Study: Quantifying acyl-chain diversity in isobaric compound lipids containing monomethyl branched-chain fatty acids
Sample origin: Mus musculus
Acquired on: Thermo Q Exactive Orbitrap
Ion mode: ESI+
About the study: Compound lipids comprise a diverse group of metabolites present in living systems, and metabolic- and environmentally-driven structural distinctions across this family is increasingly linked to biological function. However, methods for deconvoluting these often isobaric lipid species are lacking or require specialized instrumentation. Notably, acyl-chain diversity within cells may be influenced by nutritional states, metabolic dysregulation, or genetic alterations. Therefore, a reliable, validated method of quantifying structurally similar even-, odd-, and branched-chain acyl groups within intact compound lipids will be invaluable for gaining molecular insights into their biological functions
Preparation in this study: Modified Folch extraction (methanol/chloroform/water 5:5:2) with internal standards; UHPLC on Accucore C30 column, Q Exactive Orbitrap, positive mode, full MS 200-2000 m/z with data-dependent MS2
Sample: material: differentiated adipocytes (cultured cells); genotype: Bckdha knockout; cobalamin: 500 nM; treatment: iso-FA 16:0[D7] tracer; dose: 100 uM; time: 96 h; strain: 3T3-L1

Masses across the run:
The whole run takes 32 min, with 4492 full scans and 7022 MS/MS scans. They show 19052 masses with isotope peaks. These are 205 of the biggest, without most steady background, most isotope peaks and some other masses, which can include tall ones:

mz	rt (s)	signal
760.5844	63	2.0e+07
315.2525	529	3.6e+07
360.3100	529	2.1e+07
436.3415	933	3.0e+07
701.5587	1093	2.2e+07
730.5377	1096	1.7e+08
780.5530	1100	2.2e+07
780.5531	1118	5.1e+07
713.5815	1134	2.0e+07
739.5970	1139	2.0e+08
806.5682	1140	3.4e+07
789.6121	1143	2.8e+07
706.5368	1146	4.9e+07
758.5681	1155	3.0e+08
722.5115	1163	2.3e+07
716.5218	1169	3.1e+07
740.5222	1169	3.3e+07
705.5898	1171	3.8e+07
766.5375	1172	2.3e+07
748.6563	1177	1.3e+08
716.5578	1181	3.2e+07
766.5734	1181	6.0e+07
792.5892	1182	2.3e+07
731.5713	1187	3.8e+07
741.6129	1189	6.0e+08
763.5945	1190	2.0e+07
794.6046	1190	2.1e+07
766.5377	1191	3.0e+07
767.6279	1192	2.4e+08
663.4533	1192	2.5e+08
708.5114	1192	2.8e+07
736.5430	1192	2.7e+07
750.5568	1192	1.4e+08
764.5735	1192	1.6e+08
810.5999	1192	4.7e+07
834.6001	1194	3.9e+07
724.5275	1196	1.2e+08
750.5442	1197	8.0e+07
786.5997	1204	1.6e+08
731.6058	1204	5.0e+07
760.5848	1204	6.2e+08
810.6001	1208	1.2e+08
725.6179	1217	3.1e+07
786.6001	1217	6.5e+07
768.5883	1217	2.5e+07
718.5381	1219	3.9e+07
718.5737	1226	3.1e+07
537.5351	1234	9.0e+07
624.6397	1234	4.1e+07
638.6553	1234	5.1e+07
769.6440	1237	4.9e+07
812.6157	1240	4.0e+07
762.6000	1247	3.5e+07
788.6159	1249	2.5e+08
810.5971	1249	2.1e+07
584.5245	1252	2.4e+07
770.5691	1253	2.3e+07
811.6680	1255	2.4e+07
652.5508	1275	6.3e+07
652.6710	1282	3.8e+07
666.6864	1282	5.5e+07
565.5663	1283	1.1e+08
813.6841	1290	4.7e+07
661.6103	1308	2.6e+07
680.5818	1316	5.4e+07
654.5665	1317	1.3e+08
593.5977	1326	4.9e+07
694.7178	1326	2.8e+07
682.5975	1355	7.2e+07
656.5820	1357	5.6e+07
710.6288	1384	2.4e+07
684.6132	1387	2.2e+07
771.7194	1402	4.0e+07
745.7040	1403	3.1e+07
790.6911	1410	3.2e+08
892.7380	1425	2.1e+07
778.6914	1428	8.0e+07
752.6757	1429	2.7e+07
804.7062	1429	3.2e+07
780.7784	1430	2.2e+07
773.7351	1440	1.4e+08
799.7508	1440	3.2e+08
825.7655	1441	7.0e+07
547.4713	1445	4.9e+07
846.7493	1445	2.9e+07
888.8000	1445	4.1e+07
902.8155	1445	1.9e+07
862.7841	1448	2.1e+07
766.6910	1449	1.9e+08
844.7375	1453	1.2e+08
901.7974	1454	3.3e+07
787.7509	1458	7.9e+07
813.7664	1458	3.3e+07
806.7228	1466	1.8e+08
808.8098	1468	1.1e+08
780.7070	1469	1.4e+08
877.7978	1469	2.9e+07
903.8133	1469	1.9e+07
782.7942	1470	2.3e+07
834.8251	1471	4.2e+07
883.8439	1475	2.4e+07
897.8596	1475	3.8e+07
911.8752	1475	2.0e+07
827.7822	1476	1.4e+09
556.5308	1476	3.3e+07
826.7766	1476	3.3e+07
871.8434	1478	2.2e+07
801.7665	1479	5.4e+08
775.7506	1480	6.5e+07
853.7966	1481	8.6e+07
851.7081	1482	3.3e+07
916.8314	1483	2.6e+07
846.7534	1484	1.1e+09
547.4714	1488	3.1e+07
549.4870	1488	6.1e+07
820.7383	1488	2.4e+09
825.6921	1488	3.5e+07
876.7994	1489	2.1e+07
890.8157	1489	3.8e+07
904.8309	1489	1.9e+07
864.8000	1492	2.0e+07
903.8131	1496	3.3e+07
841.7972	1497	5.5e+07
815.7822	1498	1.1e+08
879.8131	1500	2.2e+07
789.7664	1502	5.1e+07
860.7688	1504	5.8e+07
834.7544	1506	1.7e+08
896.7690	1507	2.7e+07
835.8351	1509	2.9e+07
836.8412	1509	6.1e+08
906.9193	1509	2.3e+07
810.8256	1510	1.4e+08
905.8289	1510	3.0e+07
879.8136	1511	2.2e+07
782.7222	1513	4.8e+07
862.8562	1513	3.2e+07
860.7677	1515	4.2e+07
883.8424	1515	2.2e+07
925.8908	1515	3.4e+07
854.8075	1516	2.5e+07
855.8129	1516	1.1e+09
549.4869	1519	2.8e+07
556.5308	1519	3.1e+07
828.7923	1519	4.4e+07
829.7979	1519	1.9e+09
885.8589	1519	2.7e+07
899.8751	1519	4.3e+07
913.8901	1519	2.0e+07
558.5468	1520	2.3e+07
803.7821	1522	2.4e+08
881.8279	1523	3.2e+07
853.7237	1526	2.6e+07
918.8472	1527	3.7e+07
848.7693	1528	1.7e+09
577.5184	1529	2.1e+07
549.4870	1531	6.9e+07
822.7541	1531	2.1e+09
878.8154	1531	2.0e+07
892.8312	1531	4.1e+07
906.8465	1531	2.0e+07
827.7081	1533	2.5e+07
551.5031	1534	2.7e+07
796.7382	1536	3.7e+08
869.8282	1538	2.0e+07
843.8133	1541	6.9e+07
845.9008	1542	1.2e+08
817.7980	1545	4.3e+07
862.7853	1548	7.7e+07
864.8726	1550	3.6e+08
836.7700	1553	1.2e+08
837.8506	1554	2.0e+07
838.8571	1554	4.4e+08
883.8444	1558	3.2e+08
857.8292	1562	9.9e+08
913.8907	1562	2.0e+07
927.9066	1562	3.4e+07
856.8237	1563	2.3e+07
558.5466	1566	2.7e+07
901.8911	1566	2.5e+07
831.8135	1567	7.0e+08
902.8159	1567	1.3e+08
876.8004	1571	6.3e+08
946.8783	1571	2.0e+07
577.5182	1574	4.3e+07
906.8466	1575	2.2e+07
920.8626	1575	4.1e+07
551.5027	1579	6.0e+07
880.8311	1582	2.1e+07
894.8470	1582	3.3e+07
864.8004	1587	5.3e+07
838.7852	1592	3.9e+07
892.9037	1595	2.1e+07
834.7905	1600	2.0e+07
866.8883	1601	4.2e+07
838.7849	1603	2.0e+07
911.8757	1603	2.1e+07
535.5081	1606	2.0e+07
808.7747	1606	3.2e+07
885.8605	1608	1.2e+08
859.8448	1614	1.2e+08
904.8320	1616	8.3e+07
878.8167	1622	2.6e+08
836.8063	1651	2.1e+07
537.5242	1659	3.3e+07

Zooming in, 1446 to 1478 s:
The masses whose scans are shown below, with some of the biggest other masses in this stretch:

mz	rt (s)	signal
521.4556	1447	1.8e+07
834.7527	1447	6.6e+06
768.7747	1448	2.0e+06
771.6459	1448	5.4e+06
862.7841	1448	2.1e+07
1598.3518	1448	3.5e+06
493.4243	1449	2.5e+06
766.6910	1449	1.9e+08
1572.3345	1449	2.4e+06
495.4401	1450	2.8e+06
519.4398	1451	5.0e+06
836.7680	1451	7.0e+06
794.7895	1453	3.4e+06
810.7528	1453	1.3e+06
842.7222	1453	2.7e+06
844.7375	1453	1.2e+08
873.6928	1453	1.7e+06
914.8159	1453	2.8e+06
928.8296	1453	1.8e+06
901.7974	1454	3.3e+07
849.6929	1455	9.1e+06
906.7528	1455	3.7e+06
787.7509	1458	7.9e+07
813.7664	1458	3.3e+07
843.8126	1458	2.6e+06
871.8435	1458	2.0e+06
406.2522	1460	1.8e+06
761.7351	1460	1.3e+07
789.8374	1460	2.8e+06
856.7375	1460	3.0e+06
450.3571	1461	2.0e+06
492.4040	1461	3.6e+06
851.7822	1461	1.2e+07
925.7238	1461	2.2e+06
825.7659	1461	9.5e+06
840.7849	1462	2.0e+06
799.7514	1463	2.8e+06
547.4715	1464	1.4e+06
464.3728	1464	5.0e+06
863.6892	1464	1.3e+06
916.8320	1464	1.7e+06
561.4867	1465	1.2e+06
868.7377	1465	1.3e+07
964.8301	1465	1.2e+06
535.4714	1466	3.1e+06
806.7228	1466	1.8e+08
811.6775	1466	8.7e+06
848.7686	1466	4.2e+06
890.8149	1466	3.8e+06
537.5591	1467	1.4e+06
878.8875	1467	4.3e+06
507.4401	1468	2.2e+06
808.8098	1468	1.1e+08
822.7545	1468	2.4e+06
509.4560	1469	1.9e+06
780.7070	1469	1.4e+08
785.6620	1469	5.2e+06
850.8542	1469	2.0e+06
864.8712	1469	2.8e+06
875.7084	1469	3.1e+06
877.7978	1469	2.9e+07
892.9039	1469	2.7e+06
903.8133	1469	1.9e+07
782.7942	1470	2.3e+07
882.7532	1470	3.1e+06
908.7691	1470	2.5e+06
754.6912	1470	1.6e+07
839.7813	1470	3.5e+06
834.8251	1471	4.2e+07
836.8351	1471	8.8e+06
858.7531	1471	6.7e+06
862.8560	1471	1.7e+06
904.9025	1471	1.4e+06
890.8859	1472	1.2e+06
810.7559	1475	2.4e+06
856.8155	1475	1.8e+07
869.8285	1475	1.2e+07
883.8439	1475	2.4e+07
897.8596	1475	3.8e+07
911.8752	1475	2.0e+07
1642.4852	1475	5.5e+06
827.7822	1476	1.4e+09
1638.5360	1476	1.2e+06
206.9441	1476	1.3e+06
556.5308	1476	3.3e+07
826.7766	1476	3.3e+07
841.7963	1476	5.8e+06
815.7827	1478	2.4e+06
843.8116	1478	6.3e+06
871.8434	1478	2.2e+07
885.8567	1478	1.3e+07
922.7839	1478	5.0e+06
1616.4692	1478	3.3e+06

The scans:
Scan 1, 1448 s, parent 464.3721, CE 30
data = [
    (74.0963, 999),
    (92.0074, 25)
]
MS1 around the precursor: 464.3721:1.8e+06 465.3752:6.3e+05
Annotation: Tentative composition C28H50NO4+.
Assigned peaks: m/z 74.0963 C4H12N+

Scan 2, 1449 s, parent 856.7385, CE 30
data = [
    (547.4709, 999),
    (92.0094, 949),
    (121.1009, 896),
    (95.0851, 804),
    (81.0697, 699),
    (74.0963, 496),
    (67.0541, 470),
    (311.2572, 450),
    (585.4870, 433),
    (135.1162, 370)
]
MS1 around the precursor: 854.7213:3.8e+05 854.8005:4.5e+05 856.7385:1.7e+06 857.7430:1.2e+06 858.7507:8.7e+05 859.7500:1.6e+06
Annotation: The ion is C54H98NO6+.
Assigned peaks: m/z 585.4870 C38H65O4+; m/z 547.4709 C35H63O4+; m/z 311.2572 C19H35O3+; m/z 135.1162 C10H15+; m/z 121.1009 C9H13+; m/z 95.0851 C7H11+; m/z 81.0697 C6H9+; m/z 67.0541 C5H7+

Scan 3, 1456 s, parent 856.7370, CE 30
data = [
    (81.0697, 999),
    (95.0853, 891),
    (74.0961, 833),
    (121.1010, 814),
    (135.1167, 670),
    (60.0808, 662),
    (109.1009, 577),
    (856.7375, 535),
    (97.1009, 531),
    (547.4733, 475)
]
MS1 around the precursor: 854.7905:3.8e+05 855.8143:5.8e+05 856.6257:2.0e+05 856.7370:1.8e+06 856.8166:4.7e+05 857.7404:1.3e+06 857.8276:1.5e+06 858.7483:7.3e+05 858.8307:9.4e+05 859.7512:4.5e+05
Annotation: The ion is C54H98NO6+.
Assigned peaks: m/z 856.7375 precursor; m/z 135.1167 C10H15+; m/z 121.1010 C9H13+; m/z 109.1009 C8H13+; m/z 97.1009 C7H13+; m/z 95.0853 C7H11+; m/z 81.0697 C6H9+

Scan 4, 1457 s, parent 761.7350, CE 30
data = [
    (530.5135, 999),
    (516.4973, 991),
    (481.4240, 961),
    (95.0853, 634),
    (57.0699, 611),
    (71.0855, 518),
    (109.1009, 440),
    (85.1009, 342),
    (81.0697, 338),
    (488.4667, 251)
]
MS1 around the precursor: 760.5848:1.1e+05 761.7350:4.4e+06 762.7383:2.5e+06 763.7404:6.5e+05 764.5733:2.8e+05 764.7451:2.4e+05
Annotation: By mass alone: 109.1009 C8H13+, 95.0853 C7H11+, 85.1009 C6H13+, 81.0697 C6H9+, 71.0855 C5H11+, 57.0699 C4H9+.

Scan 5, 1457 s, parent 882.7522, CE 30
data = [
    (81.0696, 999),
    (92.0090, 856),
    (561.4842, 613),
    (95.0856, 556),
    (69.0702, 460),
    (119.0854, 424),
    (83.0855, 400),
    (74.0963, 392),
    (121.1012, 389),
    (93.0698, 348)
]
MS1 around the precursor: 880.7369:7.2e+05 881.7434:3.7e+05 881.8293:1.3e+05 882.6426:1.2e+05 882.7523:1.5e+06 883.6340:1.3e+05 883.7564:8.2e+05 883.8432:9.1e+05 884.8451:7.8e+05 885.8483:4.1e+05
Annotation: Tentative composition C56H100NO6+.
Assigned peaks: m/z 121.1012 C9H13+; m/z 119.0854 C9H11+; m/z 95.0856 C7H11+; m/z 93.0698 C7H9+; m/z 83.0855 C6H11+; m/z 81.0696 C6H9+; m/z 69.0702 C5H9+

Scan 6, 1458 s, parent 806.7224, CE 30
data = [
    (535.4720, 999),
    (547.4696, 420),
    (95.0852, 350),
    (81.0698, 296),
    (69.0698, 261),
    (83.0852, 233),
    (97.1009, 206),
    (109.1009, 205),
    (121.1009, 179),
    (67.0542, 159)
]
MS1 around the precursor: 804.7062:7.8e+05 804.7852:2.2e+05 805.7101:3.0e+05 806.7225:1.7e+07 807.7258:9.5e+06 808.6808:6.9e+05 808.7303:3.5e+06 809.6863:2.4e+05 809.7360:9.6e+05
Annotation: Lipid: TG 47:2 (C50H92O6, [M+NH4]+).
Assigned peaks: m/z 547.4696 C35H63O4+; m/z 535.4720 C34H63O4+; m/z 121.1009 C9H13+; m/z 109.1009 C8H13+; m/z 97.1009 C7H13+; m/z 95.0852 C7H11+; m/z 83.0852 C6H11+; m/z 81.0698 C6H9+; m/z 69.0698 C5H9+; m/z 67.0542 C5H7+

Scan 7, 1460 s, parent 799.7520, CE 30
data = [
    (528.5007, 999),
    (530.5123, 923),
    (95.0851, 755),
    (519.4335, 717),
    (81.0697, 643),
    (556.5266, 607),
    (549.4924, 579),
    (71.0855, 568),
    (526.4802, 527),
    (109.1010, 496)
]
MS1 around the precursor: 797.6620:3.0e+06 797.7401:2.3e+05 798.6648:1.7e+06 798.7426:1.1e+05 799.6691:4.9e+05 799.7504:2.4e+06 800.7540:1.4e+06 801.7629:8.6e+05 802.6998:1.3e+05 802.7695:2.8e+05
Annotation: By mass alone: 109.1010 C8H13+, 95.0851 C7H11+, 81.0697 C6H9+, 71.0855 C5H11+.

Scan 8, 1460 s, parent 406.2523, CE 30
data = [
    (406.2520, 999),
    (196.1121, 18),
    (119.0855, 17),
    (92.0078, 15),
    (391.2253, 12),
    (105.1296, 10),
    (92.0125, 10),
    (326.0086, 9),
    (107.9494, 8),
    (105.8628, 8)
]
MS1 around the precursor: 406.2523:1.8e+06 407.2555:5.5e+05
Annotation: The ion is C30H32N+. A better scan would help confirm this.

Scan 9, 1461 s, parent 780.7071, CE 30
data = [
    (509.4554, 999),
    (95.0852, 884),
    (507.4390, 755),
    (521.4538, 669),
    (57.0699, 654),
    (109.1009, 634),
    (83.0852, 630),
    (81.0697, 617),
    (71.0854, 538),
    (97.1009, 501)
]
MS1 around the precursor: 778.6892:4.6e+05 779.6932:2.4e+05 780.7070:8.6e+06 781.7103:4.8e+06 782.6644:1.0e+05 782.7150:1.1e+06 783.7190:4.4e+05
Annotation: triacylglycerol; TG 45:1; C48H90O6; [M+NH4]+.
Assigned peaks: m/z 521.4538 C33H61O4+; m/z 509.4554 C32H61O4+; m/z 507.4390 C32H59O4+; m/z 109.1009 C8H13+; m/z 97.1009 C7H13+; m/z 95.0852 C7H11+; m/z 83.0852 C6H11+; m/z 81.0697 C6H9+; m/z 71.0854 C5H11+; m/z 57.0699 C4H9+

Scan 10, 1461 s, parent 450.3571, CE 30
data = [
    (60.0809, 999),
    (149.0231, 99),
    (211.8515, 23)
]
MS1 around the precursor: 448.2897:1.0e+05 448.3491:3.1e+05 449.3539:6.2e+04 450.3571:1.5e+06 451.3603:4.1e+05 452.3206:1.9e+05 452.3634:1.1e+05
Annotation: Tentative composition C27H48NO4+.
Assigned peaks: m/z 149.0231 C8H5O3+; m/z 60.0809 C3H10N+

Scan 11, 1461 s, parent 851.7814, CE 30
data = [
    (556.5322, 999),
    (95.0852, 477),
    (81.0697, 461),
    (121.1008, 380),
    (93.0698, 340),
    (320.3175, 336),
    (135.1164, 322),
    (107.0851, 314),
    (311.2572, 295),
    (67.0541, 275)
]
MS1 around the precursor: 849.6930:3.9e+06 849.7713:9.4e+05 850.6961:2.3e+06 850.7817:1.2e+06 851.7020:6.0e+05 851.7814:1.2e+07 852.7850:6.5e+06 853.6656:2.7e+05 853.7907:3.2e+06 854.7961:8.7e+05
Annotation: By mass alone: 135.1164 C10H15+, 121.1008 C9H13+, 107.0851 C8H11+, 95.0852 C7H11+, 93.0698 C7H9+, 81.0697 C6H9+, 67.0541 C5H7+.

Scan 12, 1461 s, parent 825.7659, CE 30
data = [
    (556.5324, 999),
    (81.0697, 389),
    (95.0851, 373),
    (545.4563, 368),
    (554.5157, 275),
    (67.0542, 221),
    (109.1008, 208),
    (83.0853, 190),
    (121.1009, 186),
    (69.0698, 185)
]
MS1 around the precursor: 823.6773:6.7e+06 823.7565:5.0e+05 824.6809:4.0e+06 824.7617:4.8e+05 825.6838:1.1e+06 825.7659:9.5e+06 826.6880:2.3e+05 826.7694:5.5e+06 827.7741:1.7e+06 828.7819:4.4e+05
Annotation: By mass alone: 121.1009 C9H13+, 109.1008 C8H13+, 95.0851 C7H11+, 83.0853 C6H11+, 81.0697 C6H9+, 69.0698 C5H9+, 67.0542 C5H7+.

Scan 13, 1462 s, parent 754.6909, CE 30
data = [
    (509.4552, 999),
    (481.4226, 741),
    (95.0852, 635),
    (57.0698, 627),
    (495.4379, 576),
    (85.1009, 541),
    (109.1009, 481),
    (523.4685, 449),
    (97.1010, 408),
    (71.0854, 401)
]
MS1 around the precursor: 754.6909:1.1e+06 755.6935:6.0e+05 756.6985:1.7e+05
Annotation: Lipid: TG 43:0 (C46H88O6, [M+NH4]+). Sum composition; the individual chains are not resolved.
Assigned peaks: m/z 509.4552 C32H61O4+; m/z 495.4379 C31H59O4+; m/z 481.4226 C30H57O4+; m/z 109.1009 C8H13+; m/z 97.1010 C7H13+; m/z 95.0852 C7H11+; m/z 85.1009 C6H13+; m/z 71.0854 C5H11+; m/z 57.0698 C4H9+

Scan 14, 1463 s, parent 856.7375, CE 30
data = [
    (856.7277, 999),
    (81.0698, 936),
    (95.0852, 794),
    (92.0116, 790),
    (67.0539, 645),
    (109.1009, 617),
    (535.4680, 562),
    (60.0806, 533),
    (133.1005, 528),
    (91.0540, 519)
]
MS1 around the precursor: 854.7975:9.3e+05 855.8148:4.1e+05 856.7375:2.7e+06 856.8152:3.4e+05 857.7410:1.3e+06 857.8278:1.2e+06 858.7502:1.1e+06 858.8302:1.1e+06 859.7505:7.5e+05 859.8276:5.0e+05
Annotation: By mass alone: 133.1005 C10H13+, 109.1009 C8H13+, 95.0852 C7H11+, 91.0540 C7H7+, 81.0698 C6H9+, 67.0539 C5H7+, 60.0806 C3H10N+. Often a marker: 91.0540 (benzyl or tropylium); isomers are possible.

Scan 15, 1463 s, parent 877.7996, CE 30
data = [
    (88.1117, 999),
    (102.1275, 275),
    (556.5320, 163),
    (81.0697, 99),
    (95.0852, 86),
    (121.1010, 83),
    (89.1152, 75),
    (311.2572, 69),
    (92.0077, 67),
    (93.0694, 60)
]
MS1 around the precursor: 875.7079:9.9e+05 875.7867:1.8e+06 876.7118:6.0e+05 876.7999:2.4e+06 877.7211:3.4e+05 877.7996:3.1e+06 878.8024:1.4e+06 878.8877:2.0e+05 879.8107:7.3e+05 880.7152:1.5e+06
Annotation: By mass alone: 121.1010 C9H13+, 102.1275 C6H16N+, 95.0852 C7H11+, 93.0694 C7H9+, 88.1117 C5H14N+, 81.0697 C6H9+.

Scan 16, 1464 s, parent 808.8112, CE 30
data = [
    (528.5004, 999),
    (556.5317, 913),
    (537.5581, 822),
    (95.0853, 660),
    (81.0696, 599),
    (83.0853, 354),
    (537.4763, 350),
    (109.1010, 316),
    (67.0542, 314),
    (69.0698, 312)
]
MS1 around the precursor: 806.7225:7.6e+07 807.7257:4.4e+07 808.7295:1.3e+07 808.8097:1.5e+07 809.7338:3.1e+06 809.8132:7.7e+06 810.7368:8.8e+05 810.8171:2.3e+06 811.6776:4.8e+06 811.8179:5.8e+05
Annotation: By mass alone: 109.1010 C8H13+, 95.0853 C7H11+, 83.0853 C6H11+, 81.0696 C6H9+, 69.0698 C5H9+, 67.0542 C5H7+.

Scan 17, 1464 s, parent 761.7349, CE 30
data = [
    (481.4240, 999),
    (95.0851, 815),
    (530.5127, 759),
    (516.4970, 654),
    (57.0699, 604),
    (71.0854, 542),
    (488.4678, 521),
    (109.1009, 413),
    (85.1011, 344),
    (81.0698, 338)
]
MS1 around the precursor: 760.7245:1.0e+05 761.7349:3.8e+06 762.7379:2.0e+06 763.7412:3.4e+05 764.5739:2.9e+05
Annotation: By mass alone: 109.1009 C8H13+, 95.0851 C7H11+, 85.1011 C6H13+, 81.0698 C6H9+, 71.0854 C5H11+, 57.0699 C4H9+.

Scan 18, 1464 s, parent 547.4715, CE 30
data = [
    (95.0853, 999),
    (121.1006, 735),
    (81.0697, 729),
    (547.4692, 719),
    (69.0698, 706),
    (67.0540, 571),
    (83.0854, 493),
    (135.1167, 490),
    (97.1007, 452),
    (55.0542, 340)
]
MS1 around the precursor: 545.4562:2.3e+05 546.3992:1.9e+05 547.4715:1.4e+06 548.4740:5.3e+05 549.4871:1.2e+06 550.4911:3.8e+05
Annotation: The ion is C35H63O4+.
Assigned peaks: m/z 547.4692 precursor; m/z 135.1167 C10H15+; m/z 121.1006 C9H13+; m/z 97.1007 C7H13+; m/z 95.0853 C7H11+; m/z 83.0854 C6H11+; m/z 81.0697 C6H9+; m/z 69.0698 C5H9+; m/z 67.0540 C5H7+; m/z 55.0542 C4H7+

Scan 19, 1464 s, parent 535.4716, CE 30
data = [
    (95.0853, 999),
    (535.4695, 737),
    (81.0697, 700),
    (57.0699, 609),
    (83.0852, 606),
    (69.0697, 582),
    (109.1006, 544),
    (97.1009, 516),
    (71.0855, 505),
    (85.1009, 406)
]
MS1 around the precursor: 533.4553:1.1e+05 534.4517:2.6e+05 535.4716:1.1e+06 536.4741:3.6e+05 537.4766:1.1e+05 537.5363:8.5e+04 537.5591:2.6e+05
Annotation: Elutes with scan 6, whose fragments include this mass, so it may be a piece broken off in the ion source. From this scan alone: Ion C34H63O4+, likely [M+H-H2O]+ of C34H64O5; structure open.
Assigned peaks: m/z 535.4695 precursor; m/z 109.1006 C8H13+; m/z 97.1009 C7H13+; m/z 95.0853 C7H11+; m/z 85.1009 C6H13+; m/z 83.0852 C6H11+; m/z 81.0697 C6H9+; m/z 71.0855 C5H11+; m/z 69.0697 C5H9+; m/z 57.0699 C4H9+

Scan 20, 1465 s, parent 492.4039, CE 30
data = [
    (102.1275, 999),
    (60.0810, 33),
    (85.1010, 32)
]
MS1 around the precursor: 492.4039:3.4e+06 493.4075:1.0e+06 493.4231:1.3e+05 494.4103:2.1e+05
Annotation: Tentative composition C30H54NO4+.

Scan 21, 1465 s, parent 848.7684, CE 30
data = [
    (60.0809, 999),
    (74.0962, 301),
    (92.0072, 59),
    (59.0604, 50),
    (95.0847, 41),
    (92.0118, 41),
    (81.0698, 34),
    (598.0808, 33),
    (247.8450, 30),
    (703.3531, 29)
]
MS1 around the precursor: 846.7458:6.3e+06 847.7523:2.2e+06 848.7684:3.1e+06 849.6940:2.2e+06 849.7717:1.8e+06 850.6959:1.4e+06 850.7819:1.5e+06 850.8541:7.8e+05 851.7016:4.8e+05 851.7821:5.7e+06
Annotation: Tentative composition C53H102NO6+.
Assigned peaks: m/z 95.0847 C7H11+

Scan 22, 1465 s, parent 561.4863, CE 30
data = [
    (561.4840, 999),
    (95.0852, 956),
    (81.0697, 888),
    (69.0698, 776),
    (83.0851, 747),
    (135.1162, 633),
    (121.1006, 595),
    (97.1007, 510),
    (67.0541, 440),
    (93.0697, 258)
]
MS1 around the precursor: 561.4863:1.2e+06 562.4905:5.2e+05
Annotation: The ion is C36H65O4+.
Assigned peaks: m/z 561.4840 precursor; m/z 135.1162 C10H15+; m/z 121.1006 C9H13+; m/z 97.1007 C7H13+; m/z 95.0852 C7H11+; m/z 93.0697 C7H9+; m/z 83.0851 C6H11+; m/z 81.0697 C6H9+; m/z 69.0698 C5H9+; m/z 67.0541 C5H7+

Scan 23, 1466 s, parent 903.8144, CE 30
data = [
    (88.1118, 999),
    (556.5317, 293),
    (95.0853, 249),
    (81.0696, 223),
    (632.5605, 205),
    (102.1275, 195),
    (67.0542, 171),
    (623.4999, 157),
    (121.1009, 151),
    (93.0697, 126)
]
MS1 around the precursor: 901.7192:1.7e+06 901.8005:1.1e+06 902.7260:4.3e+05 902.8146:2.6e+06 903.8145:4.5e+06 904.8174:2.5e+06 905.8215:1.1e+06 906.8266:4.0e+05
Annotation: By mass alone: 121.1009 C9H13+, 102.1275 C6H16N+, 95.0853 C7H11+, 93.0697 C7H9+, 88.1118 C5H14N+, 81.0696 C6H9+, 67.0542 C5H7+.

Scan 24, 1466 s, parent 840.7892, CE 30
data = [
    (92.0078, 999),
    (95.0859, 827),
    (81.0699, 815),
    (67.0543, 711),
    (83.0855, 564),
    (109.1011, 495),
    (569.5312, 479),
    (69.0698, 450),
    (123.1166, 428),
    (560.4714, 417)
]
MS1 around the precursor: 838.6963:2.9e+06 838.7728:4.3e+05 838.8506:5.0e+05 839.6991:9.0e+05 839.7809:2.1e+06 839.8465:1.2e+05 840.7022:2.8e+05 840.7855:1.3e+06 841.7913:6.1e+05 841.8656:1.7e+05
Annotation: By mass alone: 123.1166 C9H15+, 109.1011 C8H13+, 83.0855 C6H11+, 81.0699 C6H9+, 69.0698 C5H9+, 67.0543 C5H7+.

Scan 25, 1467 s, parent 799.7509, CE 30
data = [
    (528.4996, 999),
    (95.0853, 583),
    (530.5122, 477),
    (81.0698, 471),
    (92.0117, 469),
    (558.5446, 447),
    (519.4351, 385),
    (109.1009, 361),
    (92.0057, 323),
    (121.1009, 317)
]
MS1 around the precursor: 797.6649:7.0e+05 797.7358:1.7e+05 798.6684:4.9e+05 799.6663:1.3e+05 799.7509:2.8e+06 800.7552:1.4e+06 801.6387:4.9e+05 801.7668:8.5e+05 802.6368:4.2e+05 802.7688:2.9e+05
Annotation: By mass alone: 121.1009 C9H13+, 109.1009 C8H13+, 95.0853 C7H11+, 81.0698 C6H9+.

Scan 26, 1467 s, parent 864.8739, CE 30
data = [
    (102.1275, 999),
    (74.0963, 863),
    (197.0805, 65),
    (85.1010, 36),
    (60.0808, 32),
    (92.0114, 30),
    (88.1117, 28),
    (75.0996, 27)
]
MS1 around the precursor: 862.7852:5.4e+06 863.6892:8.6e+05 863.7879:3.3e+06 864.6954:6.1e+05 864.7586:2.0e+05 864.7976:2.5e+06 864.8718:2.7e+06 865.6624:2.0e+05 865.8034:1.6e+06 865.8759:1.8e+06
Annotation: By mass alone: 102.1275 C6H16N+, 74.0963 C4H12N+. The spectrum may be mixed.

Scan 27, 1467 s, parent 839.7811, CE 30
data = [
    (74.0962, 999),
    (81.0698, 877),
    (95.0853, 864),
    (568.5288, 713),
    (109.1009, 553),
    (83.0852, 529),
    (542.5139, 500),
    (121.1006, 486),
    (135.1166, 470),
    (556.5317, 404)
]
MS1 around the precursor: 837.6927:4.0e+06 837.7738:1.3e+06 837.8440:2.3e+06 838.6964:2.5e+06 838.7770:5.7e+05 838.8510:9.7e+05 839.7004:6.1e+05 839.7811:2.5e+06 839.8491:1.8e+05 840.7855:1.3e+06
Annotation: By mass alone: 135.1166 C10H15+, 121.1006 C9H13+, 109.1009 C8H13+, 95.0853 C7H11+, 83.0852 C6H11+, 81.0698 C6H9+, 74.0962 C4H12N+.

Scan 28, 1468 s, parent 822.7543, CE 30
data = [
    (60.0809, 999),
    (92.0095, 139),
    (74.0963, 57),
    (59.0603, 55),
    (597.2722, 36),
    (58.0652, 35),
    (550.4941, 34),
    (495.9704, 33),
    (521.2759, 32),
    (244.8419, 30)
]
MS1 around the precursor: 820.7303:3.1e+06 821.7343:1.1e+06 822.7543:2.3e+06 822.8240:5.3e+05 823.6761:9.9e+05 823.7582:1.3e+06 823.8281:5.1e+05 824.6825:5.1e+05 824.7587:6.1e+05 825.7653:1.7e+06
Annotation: The ion is C51H100NO6+.

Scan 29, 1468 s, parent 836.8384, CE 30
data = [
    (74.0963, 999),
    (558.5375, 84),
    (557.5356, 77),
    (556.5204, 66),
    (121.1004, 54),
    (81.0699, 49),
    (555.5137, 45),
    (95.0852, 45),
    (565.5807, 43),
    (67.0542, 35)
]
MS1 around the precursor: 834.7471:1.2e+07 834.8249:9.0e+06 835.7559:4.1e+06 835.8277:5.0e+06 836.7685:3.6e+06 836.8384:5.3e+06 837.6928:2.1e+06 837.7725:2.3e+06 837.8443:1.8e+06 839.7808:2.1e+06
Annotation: By mass alone: 121.1004 C9H13+, 74.0963 C4H12N+.

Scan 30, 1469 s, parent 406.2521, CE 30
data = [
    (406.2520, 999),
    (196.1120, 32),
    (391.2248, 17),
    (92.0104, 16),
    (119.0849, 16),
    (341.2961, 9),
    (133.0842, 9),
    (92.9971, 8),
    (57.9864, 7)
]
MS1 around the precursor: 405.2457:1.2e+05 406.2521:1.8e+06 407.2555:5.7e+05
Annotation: The ion is C30H32N+. A better scan would help confirm this.

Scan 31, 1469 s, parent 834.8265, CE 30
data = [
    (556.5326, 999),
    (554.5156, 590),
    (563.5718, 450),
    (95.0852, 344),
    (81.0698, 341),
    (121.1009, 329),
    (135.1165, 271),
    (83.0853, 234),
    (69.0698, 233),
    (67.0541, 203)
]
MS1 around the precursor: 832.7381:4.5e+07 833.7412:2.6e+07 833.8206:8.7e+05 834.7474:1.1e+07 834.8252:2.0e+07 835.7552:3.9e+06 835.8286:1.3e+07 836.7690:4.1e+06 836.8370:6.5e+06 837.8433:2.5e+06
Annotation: By mass alone: 135.1165 C10H15+, 121.1009 C9H13+, 95.0852 C7H11+, 83.0853 C6H11+, 81.0698 C6H9+, 69.0698 C5H9+, 67.0541 C5H7+.

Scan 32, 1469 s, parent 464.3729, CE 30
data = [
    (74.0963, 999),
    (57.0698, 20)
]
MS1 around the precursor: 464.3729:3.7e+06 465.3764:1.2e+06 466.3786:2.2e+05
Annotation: Tentative composition C28H50NO4+.
Assigned peaks: m/z 74.0963 C4H12N+

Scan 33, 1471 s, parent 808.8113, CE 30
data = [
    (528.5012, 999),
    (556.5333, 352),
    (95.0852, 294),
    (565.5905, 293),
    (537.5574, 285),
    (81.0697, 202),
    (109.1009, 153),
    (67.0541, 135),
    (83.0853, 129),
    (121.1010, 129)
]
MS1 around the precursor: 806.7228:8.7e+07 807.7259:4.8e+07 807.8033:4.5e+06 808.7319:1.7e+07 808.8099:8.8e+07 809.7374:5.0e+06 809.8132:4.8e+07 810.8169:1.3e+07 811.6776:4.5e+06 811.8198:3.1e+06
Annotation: By mass alone: 121.1010 C9H13+, 109.1009 C8H13+, 95.0852 C7H11+, 83.0853 C6H11+, 81.0697 C6H9+, 67.0541 C5H7+.

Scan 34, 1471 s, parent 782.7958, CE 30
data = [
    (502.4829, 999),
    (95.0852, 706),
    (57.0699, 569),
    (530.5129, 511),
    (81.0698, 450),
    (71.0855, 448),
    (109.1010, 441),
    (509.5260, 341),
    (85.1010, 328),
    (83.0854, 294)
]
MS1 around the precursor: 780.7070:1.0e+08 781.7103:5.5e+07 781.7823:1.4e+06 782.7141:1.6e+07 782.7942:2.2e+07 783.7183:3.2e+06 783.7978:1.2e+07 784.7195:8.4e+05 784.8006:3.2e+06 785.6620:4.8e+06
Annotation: By mass alone: 109.1010 C8H13+, 95.0852 C7H11+, 85.1010 C6H13+, 83.0854 C6H11+, 81.0698 C6H9+, 71.0855 C5H11+, 57.0699 C4H9+.

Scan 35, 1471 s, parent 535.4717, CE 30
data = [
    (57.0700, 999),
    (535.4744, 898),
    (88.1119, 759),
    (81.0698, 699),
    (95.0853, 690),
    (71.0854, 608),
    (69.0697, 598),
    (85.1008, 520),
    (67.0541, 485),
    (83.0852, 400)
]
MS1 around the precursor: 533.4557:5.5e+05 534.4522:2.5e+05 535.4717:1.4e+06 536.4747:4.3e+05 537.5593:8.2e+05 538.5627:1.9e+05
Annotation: This mass peaks at the same time as that of scan 6, which has this ion among its fragments, so it may be a piece formed before the scan. From this scan alone: By mass alone: 95.0853 C7H11+, 88.1119 C5H14N+, 85.1008 C6H13+, 83.0852 C6H11+, 81.0698 C6H9+, 71.0854 C5H11+, 69.0697 C5H9+, 67.0541 C5H7+, 57.0700 C4H9+.

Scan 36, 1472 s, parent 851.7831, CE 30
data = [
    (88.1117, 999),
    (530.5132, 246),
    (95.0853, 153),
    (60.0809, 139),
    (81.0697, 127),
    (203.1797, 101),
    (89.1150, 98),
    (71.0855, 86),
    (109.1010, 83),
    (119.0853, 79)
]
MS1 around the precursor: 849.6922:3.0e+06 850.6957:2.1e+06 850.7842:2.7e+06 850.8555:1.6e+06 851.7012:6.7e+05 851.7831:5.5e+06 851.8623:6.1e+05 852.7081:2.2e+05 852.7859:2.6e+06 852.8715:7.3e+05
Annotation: By mass alone: 119.0853 C9H11+, 109.1010 C8H13+, 95.0853 C7H11+, 88.1117 C5H14N+, 81.0697 C6H9+, 71.0855 C5H11+, 60.0809 C3H10N+.

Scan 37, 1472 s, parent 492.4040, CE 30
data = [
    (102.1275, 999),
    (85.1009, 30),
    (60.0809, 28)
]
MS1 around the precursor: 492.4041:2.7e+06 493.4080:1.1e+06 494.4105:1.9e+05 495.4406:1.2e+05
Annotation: Tentative composition C30H54NO4+.

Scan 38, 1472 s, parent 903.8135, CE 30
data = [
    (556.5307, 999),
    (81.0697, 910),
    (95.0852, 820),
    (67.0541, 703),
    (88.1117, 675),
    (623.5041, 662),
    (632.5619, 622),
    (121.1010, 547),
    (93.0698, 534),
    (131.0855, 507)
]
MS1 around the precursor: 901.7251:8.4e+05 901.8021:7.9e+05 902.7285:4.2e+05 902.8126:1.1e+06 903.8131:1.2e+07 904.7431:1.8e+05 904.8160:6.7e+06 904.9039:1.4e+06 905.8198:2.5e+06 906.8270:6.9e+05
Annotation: By mass alone: 131.0855 C10H11+, 121.1010 C9H13+, 95.0852 C7H11+, 93.0698 C7H9+, 88.1117 C5H14N+, 81.0697 C6H9+, 67.0541 C5H7+.

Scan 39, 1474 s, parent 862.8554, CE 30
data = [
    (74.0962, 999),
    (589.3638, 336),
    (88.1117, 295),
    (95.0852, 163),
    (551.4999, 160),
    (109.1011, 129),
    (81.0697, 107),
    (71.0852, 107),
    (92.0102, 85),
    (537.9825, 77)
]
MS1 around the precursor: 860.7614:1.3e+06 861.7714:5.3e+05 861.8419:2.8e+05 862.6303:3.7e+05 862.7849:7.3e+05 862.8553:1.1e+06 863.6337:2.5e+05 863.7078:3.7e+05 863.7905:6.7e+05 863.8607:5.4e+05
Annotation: By mass alone: 109.1011 C8H13+, 95.0852 C7H11+, 88.1117 C5H14N+, 81.0697 C6H9+, 74.0962 C4H12N+, 71.0852 C5H11+.

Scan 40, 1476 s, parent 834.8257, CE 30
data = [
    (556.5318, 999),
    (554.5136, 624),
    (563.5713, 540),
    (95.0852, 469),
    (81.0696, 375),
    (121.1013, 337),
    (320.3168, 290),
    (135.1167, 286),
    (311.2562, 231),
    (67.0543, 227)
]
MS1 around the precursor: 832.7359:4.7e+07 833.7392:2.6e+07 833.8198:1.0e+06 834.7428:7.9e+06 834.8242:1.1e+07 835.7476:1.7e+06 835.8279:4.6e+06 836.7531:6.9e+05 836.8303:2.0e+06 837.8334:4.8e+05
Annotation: By mass alone: 135.1167 C10H15+, 121.1013 C9H13+, 95.0852 C7H11+, 81.0696 C6H9+, 67.0543 C5H7+.

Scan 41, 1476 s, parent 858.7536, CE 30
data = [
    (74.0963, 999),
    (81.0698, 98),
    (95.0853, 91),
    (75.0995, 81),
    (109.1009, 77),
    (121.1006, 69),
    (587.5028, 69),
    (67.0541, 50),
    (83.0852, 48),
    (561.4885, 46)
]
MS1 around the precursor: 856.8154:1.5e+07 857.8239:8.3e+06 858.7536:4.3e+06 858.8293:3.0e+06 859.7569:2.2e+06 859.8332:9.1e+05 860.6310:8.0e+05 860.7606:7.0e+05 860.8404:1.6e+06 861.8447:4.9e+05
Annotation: The ion is C54H100NO6+.
Assigned peaks: m/z 587.5028 C38H67O4+; m/z 121.1006 C9H13+; m/z 109.1009 C8H13+; m/z 95.0853 C7H11+; m/z 83.0852 C6H11+; m/z 81.0698 C6H9+; m/z 67.0541 C5H7+

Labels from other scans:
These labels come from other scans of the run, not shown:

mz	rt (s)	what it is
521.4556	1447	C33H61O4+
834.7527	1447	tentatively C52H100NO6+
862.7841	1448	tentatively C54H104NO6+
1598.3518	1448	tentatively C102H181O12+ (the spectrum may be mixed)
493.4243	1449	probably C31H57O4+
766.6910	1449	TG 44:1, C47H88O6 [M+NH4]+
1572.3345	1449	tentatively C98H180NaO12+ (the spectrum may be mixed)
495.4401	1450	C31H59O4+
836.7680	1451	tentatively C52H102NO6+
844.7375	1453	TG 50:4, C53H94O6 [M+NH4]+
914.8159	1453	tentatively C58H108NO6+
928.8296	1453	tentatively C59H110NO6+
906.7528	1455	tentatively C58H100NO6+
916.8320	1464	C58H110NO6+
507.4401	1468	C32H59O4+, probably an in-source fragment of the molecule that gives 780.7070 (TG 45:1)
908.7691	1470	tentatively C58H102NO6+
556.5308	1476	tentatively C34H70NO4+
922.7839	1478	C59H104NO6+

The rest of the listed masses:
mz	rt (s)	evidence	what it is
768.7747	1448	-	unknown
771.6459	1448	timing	probably [M+Na]+ of the molecule that gives 766.6910 (TG 44:1)
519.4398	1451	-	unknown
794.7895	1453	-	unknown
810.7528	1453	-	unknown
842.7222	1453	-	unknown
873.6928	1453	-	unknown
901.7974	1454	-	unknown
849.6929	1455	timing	probably [M+Na]+ of the molecule that gives 844.7375 (TG 50:4)
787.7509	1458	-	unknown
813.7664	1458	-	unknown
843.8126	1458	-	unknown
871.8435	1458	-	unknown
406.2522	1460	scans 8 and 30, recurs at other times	probably C30H32N+ (perhaps background, or a peak's tail)
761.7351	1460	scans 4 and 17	unknown
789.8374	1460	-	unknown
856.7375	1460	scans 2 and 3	C54H98NO6+
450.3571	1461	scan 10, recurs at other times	tentatively C27H48NO4+ (perhaps background, or a peak's tail)
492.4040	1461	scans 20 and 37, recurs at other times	tentatively C30H54NO4+ (perhaps background, or a peak's tail)
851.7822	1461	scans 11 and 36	unknown
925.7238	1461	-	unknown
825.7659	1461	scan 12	unknown
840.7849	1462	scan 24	unknown
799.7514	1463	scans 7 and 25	unknown
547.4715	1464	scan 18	C35H63O4+
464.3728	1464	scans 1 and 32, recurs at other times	tentatively C28H50NO4+ (perhaps background, or a peak's tail)
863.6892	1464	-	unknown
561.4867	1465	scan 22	C36H65O4+
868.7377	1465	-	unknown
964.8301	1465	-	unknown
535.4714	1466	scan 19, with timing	C34H63O4+, probably an in-source fragment of the molecule that gives 806.7228 (TG 47:2)
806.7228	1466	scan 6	TG 47:2, C50H92O6 [M+NH4]+
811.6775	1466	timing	probably [M+Na]+ of the molecule that gives 806.7228 (TG 47:2)
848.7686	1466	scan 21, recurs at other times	tentatively C53H102NO6+ (perhaps background, or a peak's tail)
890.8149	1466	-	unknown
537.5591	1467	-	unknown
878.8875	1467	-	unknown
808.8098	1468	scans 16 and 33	unknown
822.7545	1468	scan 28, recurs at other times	C51H100NO6+ (perhaps background, or a peak's tail)
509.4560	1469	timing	probably an in-source fragment of the molecule that gives 780.7070 (TG 45:1)
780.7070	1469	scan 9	TG 45:1, C48H90O6 [M+NH4]+
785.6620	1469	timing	probably [M+Na]+ of the molecule that gives 780.7070 (TG 45:1)
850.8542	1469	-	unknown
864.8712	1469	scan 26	unknown
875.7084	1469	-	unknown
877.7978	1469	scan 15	unknown
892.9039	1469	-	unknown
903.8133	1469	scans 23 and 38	unknown
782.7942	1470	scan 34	unknown
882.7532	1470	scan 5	tentatively C56H100NO6+
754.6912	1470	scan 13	TG 43:0, C46H88O6 [M+NH4]+
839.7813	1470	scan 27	unknown
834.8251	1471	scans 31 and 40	unknown
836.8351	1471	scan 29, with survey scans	probably an isotope peak of 834.8251
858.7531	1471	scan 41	C54H100NO6+
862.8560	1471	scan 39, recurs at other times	unknown (perhaps background, or a peak's tail)
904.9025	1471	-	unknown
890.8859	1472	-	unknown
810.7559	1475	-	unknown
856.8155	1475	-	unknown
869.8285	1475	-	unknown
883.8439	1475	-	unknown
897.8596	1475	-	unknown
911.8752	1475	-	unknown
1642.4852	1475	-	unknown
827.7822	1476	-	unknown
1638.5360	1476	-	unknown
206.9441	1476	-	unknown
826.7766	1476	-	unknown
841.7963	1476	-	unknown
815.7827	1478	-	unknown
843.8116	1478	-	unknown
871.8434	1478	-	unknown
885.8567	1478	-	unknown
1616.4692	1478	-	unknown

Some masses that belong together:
- At 1449 s, 2 masses probably come from one molecule, TG 44:1 (C47H88O6): 766.6910 [M+NH4]+ and 771.6459 [M+Na]+.
- At 1453 s, 2 masses probably come from one molecule, TG 50:4 (C53H94O6): 844.7375 [M+NH4]+ and 849.6929 [M+Na]+.
- At 1466 s, 3 masses probably come from one molecule, TG 47:2 (C50H92O6): 806.7228 [M+NH4]+, 811.6775 [M+Na]+ and 535.4714 fragment.
- At 1469 s, 4 masses probably come from one molecule, TG 45:1 (C48H90O6): 780.7070 [M+NH4]+, 785.6620 [M+Na]+, 507.4401 fragment and 509.4560 fragment.